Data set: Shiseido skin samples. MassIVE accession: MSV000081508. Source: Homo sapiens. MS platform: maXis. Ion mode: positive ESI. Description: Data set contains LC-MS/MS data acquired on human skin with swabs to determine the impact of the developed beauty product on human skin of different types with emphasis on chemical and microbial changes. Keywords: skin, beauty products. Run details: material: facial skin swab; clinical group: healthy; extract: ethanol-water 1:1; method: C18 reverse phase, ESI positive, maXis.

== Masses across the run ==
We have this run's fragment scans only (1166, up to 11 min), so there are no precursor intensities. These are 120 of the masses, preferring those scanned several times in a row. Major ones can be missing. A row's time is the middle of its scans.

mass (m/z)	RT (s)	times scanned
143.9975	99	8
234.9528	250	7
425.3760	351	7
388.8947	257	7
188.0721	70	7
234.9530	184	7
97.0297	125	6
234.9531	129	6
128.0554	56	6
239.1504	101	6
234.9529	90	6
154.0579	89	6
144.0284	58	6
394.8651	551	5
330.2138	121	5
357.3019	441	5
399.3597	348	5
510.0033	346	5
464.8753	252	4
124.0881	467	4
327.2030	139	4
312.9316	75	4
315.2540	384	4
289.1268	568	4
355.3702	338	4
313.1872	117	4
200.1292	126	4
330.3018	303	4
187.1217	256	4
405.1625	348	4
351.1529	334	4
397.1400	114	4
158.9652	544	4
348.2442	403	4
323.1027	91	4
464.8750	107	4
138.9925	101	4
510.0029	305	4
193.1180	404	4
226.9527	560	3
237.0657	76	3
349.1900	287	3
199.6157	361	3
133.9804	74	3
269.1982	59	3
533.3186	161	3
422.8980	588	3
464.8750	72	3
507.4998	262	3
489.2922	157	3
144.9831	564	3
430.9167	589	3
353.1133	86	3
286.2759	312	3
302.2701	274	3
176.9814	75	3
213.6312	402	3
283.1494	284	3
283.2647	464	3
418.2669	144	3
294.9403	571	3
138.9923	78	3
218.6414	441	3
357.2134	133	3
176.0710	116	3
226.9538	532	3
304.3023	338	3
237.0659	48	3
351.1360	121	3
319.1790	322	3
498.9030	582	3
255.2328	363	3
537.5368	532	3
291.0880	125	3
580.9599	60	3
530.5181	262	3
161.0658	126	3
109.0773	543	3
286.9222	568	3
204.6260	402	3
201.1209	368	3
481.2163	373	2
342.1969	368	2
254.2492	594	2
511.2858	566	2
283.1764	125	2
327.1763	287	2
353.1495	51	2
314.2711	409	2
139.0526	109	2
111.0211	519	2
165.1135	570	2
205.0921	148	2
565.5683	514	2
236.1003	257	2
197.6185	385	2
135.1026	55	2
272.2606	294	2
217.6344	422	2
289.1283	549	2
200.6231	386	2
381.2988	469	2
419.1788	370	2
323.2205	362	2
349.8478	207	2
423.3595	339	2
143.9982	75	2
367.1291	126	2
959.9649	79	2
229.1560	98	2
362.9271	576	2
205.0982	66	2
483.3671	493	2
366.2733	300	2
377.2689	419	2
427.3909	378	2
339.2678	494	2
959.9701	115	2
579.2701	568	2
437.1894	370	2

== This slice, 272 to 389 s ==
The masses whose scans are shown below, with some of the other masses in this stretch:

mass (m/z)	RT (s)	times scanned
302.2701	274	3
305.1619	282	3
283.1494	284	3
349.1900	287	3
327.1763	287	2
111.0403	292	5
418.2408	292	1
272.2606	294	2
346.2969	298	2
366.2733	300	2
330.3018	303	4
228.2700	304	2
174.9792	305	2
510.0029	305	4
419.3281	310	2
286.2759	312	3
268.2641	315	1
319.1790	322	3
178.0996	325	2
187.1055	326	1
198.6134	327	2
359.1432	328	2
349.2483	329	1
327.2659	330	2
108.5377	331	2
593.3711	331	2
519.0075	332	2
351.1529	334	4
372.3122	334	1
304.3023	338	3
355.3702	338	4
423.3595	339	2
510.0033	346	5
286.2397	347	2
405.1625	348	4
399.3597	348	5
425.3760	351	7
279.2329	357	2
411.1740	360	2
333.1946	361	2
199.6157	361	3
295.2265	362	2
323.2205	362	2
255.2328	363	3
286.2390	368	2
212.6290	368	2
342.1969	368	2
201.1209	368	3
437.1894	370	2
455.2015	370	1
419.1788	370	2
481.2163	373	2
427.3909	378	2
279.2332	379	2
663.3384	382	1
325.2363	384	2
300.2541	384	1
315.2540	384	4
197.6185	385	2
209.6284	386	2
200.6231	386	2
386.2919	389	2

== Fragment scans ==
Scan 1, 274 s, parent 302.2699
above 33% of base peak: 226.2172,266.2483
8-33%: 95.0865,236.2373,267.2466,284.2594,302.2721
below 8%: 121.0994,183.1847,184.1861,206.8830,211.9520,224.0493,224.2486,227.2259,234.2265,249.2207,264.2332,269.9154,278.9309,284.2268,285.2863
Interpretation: C17H36NO3+; most likely C17H35NO3 as [M+H]+. No structure assigned.
Peaks: 302.2721 C17H36NO3+ precursor | 284.2594 C17H34NO2+ (loss of H2O) | 266.2483 C17H32NO+ (loss of 2 H2O) | 249.2207 C17H29O+ (loss of 2 H2O + NH3) | 236.2373 C16H30N+ | 226.2172 C14H28NO+ (loss of C3H8O2) | 95.0865 C7H11+
Structure candidates for C17H35NO3 [M+H]+, most likely first: 2-(hydroxymethyl)-6-undecylpiperidine-3,4-diol, CCCCCCCCCCCC1CC(O)C(O)C(CO)N1, p=0.07 | 2-dodecyl-5-(hydroxymethyl)pyrrolidine-3,4-diol, CCCCCCCCCCCCC1NC(CO)C(O)C1O, p=0.06 | none of these, p=0.87

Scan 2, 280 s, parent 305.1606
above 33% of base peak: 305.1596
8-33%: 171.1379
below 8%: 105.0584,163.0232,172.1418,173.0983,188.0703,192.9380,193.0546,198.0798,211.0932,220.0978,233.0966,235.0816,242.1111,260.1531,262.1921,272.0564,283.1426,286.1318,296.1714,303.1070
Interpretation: Tentative formulas, best first: C15H21N4O3+ 0.16.

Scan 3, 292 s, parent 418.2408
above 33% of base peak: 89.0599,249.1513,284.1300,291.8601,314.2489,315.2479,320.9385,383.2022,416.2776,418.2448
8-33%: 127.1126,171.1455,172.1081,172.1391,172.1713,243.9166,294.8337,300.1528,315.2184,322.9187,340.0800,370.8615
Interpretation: Mass differences fit H2O + NH3 to 383.2022. Small ions: 89.0599 C4H9O2+. Possible markers: 89.0599 (polyethylene glycol unit).

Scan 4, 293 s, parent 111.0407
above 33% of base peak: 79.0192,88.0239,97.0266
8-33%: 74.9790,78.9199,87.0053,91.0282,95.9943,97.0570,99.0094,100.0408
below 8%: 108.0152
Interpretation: No annotation.

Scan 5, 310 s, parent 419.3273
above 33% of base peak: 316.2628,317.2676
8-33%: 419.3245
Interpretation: Ion formula C25H43N2O3+; adduct and structure open.
Peaks: 419.3245 C25H43N2O3+ precursor | 316.2628 C21H34NO+ (loss of C4H9NO2)

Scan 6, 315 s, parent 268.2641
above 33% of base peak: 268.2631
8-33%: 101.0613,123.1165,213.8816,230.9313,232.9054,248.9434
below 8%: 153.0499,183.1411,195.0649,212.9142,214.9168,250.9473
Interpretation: Best ion formula, uncertain: C17H34NO+. Another ion of the same compound would help confirm this.

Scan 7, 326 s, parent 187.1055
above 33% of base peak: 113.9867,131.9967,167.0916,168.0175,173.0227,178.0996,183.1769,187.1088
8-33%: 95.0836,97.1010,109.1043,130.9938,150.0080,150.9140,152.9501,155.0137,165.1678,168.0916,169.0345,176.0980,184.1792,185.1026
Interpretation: Not annotated.

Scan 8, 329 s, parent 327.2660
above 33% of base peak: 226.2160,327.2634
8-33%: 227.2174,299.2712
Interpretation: Best ion formula, uncertain: C18H35N2O3+. A better scan would help confirm this.
Peaks: 327.2634 C18H35N2O3+ precursor | 299.2712 C17H35N2O2+ (loss of CO) | 226.2160 C14H28NO+ (loss of C4H7NO2)

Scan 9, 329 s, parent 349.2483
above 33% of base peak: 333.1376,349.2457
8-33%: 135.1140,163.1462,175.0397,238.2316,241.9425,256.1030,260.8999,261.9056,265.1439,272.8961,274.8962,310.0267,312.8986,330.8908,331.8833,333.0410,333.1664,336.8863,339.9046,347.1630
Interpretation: Ion formula C18H34N2NaO3+; adduct and structure open. Another ion of the same compound would help confirm this.

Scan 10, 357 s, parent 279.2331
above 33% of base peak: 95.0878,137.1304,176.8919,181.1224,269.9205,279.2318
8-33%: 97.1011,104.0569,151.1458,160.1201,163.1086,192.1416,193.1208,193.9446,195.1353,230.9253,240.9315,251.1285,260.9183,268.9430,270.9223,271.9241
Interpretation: Best ion formula, uncertain: C18H31O2+. A better scan would help confirm this. Some main peaks are unassigned, so the spectrum may be mixed.

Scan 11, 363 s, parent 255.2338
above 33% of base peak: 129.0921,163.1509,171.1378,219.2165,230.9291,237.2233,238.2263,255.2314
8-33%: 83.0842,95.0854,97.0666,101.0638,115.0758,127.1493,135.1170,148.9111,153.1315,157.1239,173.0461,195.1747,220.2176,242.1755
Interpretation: Best ion formula, uncertain: C16H31O2+.

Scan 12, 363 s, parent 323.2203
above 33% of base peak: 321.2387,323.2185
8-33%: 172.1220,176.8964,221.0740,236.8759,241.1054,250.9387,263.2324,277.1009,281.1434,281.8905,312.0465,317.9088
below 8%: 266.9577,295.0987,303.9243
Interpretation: Best ion formula, uncertain: C17H32NaO4+. Another ion of the same compound would help confirm this. Some main peaks are unassigned, so the spectrum may be mixed.

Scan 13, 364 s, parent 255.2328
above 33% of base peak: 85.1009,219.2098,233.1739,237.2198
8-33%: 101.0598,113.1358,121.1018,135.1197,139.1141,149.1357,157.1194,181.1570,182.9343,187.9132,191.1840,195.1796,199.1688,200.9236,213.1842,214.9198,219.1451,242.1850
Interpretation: Ion formula C16H31O2+; adduct and structure open. Some main peaks are unassigned, so the spectrum may be mixed.

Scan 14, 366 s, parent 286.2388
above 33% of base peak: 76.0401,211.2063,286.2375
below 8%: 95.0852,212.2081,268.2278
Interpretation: Ion formula C16H32NO3+; adduct and structure open. Likely class: Carboxylic acids and derivatives.
Peaks: 286.2375 C16H32NO3+ precursor | 268.2278 C16H30NO2+ (loss of H2O) | 211.2063 C14H27O+ (loss of C2H5NO2) | 95.0852 C7H11+ (loss of C9H21NO3) | 76.0401 C2H6NO2+

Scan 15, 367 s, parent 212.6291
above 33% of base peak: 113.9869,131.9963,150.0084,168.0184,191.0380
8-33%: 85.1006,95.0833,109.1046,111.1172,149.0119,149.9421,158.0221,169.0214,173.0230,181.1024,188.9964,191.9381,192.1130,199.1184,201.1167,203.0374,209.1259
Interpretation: No annotation.

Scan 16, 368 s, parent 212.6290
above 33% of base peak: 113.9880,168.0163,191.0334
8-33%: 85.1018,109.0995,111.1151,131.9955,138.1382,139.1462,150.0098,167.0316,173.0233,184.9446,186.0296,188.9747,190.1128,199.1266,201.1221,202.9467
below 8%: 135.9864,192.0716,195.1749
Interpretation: Unassigned.

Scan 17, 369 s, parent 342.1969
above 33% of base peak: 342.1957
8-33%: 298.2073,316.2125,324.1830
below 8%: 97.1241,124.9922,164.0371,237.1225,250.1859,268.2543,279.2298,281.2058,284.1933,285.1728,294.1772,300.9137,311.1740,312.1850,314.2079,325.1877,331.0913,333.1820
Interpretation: Mass differences fit CH2O to 312.1850, CO2 to 298.2073.

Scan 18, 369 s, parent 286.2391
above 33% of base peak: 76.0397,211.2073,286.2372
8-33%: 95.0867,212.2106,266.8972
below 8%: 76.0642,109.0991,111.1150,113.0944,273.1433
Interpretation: Tentatively Gly-C14:0, CCCCCCCCCCCCCC(=O)NCC(=O)O or a related isomer (C16H31NO3, [M+H]+). Likely class: Carboxylic acids and derivatives. A better scan would help confirm this.
Peaks: 286.2372 C16H32NO3+ precursor | 211.2073 C14H27O+ (loss of C2H5NO2) | 113.0944 C7H13O+ (loss of C9H19NO2) | 95.0867 C7H11+ (loss of C9H21NO3) | 76.0397 C2H6NO2+
Structure candidates for C16H31NO3 [M+H]+, most likely first: Gly-C14:0, CCCCCCCCCCCCCC(=O)NCC(=O)O, p=0.27 | none of these, p=0.73

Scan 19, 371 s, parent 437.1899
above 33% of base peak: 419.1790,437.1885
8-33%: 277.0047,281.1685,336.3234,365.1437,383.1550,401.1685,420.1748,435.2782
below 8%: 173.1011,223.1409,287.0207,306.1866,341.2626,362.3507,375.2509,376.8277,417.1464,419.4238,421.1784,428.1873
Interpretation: Mass differences fit H2O to 419.1790, 2 H2O to 401.1685, 3 H2O to 383.1550. Tentative formulas, best first: C21H29N2O8+ 0.18; C16H29N4O10+ 0.09.

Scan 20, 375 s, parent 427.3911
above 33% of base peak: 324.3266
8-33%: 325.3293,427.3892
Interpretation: Tentatively carboxymethyl-dimethyl-[3-(octadecanoylamino)propyl]azanium, CCCCCCCCCCCCCCCCCC(=O)NCCC[N+](C)(C)CC(=O)[O-] or a related isomer (C25H50N2O3, [M+H]+).
Peaks: 427.3892 C25H51N2O3+ precursor | 324.3266 C21H42NO+ (loss of C4H9NO2)

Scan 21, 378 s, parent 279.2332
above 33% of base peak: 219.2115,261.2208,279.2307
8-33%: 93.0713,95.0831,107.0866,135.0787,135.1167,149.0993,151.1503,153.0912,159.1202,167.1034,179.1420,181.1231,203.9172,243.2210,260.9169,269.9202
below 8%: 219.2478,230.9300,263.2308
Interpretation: A weak lead: FA 18:3, C18H30O2, [M+H]+.

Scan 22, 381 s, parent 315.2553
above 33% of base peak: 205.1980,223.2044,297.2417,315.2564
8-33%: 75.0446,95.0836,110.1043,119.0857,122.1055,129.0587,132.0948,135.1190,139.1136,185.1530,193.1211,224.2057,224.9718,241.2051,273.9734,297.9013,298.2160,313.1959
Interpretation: A weak lead: MG 15:1, C18H34O4, [M+H]+.

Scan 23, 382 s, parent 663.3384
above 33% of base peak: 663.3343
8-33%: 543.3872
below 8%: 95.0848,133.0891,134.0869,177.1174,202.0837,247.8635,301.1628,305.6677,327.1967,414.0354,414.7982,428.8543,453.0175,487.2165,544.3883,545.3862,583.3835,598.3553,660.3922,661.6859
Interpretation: Mass differences fit SO3 to 583.3835.

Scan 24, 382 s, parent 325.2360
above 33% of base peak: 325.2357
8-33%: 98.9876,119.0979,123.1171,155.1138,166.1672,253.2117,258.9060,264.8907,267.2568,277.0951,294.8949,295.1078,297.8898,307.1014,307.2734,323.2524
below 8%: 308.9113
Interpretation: Ion formula C17H34NaO4+; adduct and structure open. Another ion of the same compound would help confirm this. Some main peaks are unassigned, so the spectrum may be mixed.

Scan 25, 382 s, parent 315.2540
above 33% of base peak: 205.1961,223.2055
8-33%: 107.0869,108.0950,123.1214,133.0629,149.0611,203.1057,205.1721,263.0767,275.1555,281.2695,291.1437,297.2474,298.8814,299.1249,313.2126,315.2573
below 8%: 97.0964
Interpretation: Best ion formula, uncertain: C18H35O4+.

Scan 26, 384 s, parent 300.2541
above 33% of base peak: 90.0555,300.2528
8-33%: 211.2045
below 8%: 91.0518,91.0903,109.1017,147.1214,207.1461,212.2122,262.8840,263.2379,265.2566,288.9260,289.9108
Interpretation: C17H34NO3+; most likely C17H33NO3 as [M+H]+. No structure assigned. Likely class: Carboxylic acids and derivatives.
Peaks: 300.2528 C17H34NO3+ precursor | 211.2045 C14H27O+ (loss of C3H7NO2) | 109.1017 C8H13+ (loss of C9H21NO3) | 90.0555 C3H8NO2+
Structure candidates for C17H33NO3 [M+H]+, most likely first: Ala-C14:0, CCCCCCCCCCCCCC(=O)NC(C)C(=O)O, p=0.25 | 2-[methyl(tetradecanoyl)amino]acetic acid, CCCCCCCCCCCCCC(=O)N(C)CC(=O)O, p=0.11 | none of these, p=0.64

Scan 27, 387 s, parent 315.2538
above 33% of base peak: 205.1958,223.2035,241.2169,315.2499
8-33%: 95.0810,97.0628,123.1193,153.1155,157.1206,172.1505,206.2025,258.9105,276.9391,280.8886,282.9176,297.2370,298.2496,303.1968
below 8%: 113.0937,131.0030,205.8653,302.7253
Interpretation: Best ion formula, uncertain: C18H35O4+.
Peaks: 315.2499 C18H35O4+ precursor | 241.2169 C15H29O2+ (loss of C3H6O2) | 223.2035 C15H27O+ (loss of C3H8O3) | 205.1958 C15H25+ | 157.1206 C9H17O2+ (loss of C9H18O2)

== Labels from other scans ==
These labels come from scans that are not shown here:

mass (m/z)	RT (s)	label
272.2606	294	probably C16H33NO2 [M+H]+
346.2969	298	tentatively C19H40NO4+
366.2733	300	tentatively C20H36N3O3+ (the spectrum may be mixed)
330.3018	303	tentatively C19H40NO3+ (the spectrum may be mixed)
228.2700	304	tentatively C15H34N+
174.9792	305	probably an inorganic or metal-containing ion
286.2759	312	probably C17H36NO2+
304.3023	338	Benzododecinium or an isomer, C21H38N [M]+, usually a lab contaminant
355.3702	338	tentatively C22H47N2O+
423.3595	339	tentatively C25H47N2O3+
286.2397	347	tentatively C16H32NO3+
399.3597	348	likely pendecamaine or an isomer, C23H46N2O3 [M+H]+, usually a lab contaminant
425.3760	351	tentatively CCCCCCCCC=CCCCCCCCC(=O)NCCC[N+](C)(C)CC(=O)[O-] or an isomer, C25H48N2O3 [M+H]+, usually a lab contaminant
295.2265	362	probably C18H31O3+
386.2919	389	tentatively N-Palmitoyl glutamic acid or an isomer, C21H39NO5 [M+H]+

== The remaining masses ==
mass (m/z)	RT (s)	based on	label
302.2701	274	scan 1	probably C17H35NO3 [M+H]+
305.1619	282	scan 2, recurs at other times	no label (perhaps background, or a peak's tail)
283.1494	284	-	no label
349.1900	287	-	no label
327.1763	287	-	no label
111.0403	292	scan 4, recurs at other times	no label (perhaps background, or a peak's tail)
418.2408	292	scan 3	no label
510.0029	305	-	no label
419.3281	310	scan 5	C25H43N2O3+
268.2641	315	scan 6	tentatively C17H34NO+
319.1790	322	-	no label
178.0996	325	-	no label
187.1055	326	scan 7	no label
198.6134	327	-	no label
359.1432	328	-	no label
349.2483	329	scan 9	probably C18H34N2NaO3+
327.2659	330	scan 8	tentatively C18H35N2O3+
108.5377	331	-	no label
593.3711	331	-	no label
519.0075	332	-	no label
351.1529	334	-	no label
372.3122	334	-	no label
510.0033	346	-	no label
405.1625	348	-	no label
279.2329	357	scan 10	tentatively C18H31O2+ (the spectrum may be mixed)
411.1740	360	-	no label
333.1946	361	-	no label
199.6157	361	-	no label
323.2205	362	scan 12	tentatively C17H32NaO4+ (the spectrum may be mixed)
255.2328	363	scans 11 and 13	tentatively C16H31O2+
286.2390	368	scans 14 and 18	tentatively Gly-C14:0 or an isomer, C16H31NO3 [M+H]+
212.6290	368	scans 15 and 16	no label
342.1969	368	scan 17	no label
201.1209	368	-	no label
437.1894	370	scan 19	no label
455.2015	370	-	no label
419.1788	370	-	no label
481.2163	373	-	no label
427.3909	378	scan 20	tentatively carboxymethyl-dimethyl-[3-(octadecanoylamino)propyl]azanium or an isomer, C25H50N2O3 [M+H]+, usually a lab contaminant
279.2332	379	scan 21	tentatively FA 18:3, C18H30O2 [M+H]+
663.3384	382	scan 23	no label
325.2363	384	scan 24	probably C17H34NaO4+ (the spectrum may be mixed)
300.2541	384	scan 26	probably C17H33NO3 [M+H]+
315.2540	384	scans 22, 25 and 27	tentatively MG 15:1, C18H34O4 [M+H]+
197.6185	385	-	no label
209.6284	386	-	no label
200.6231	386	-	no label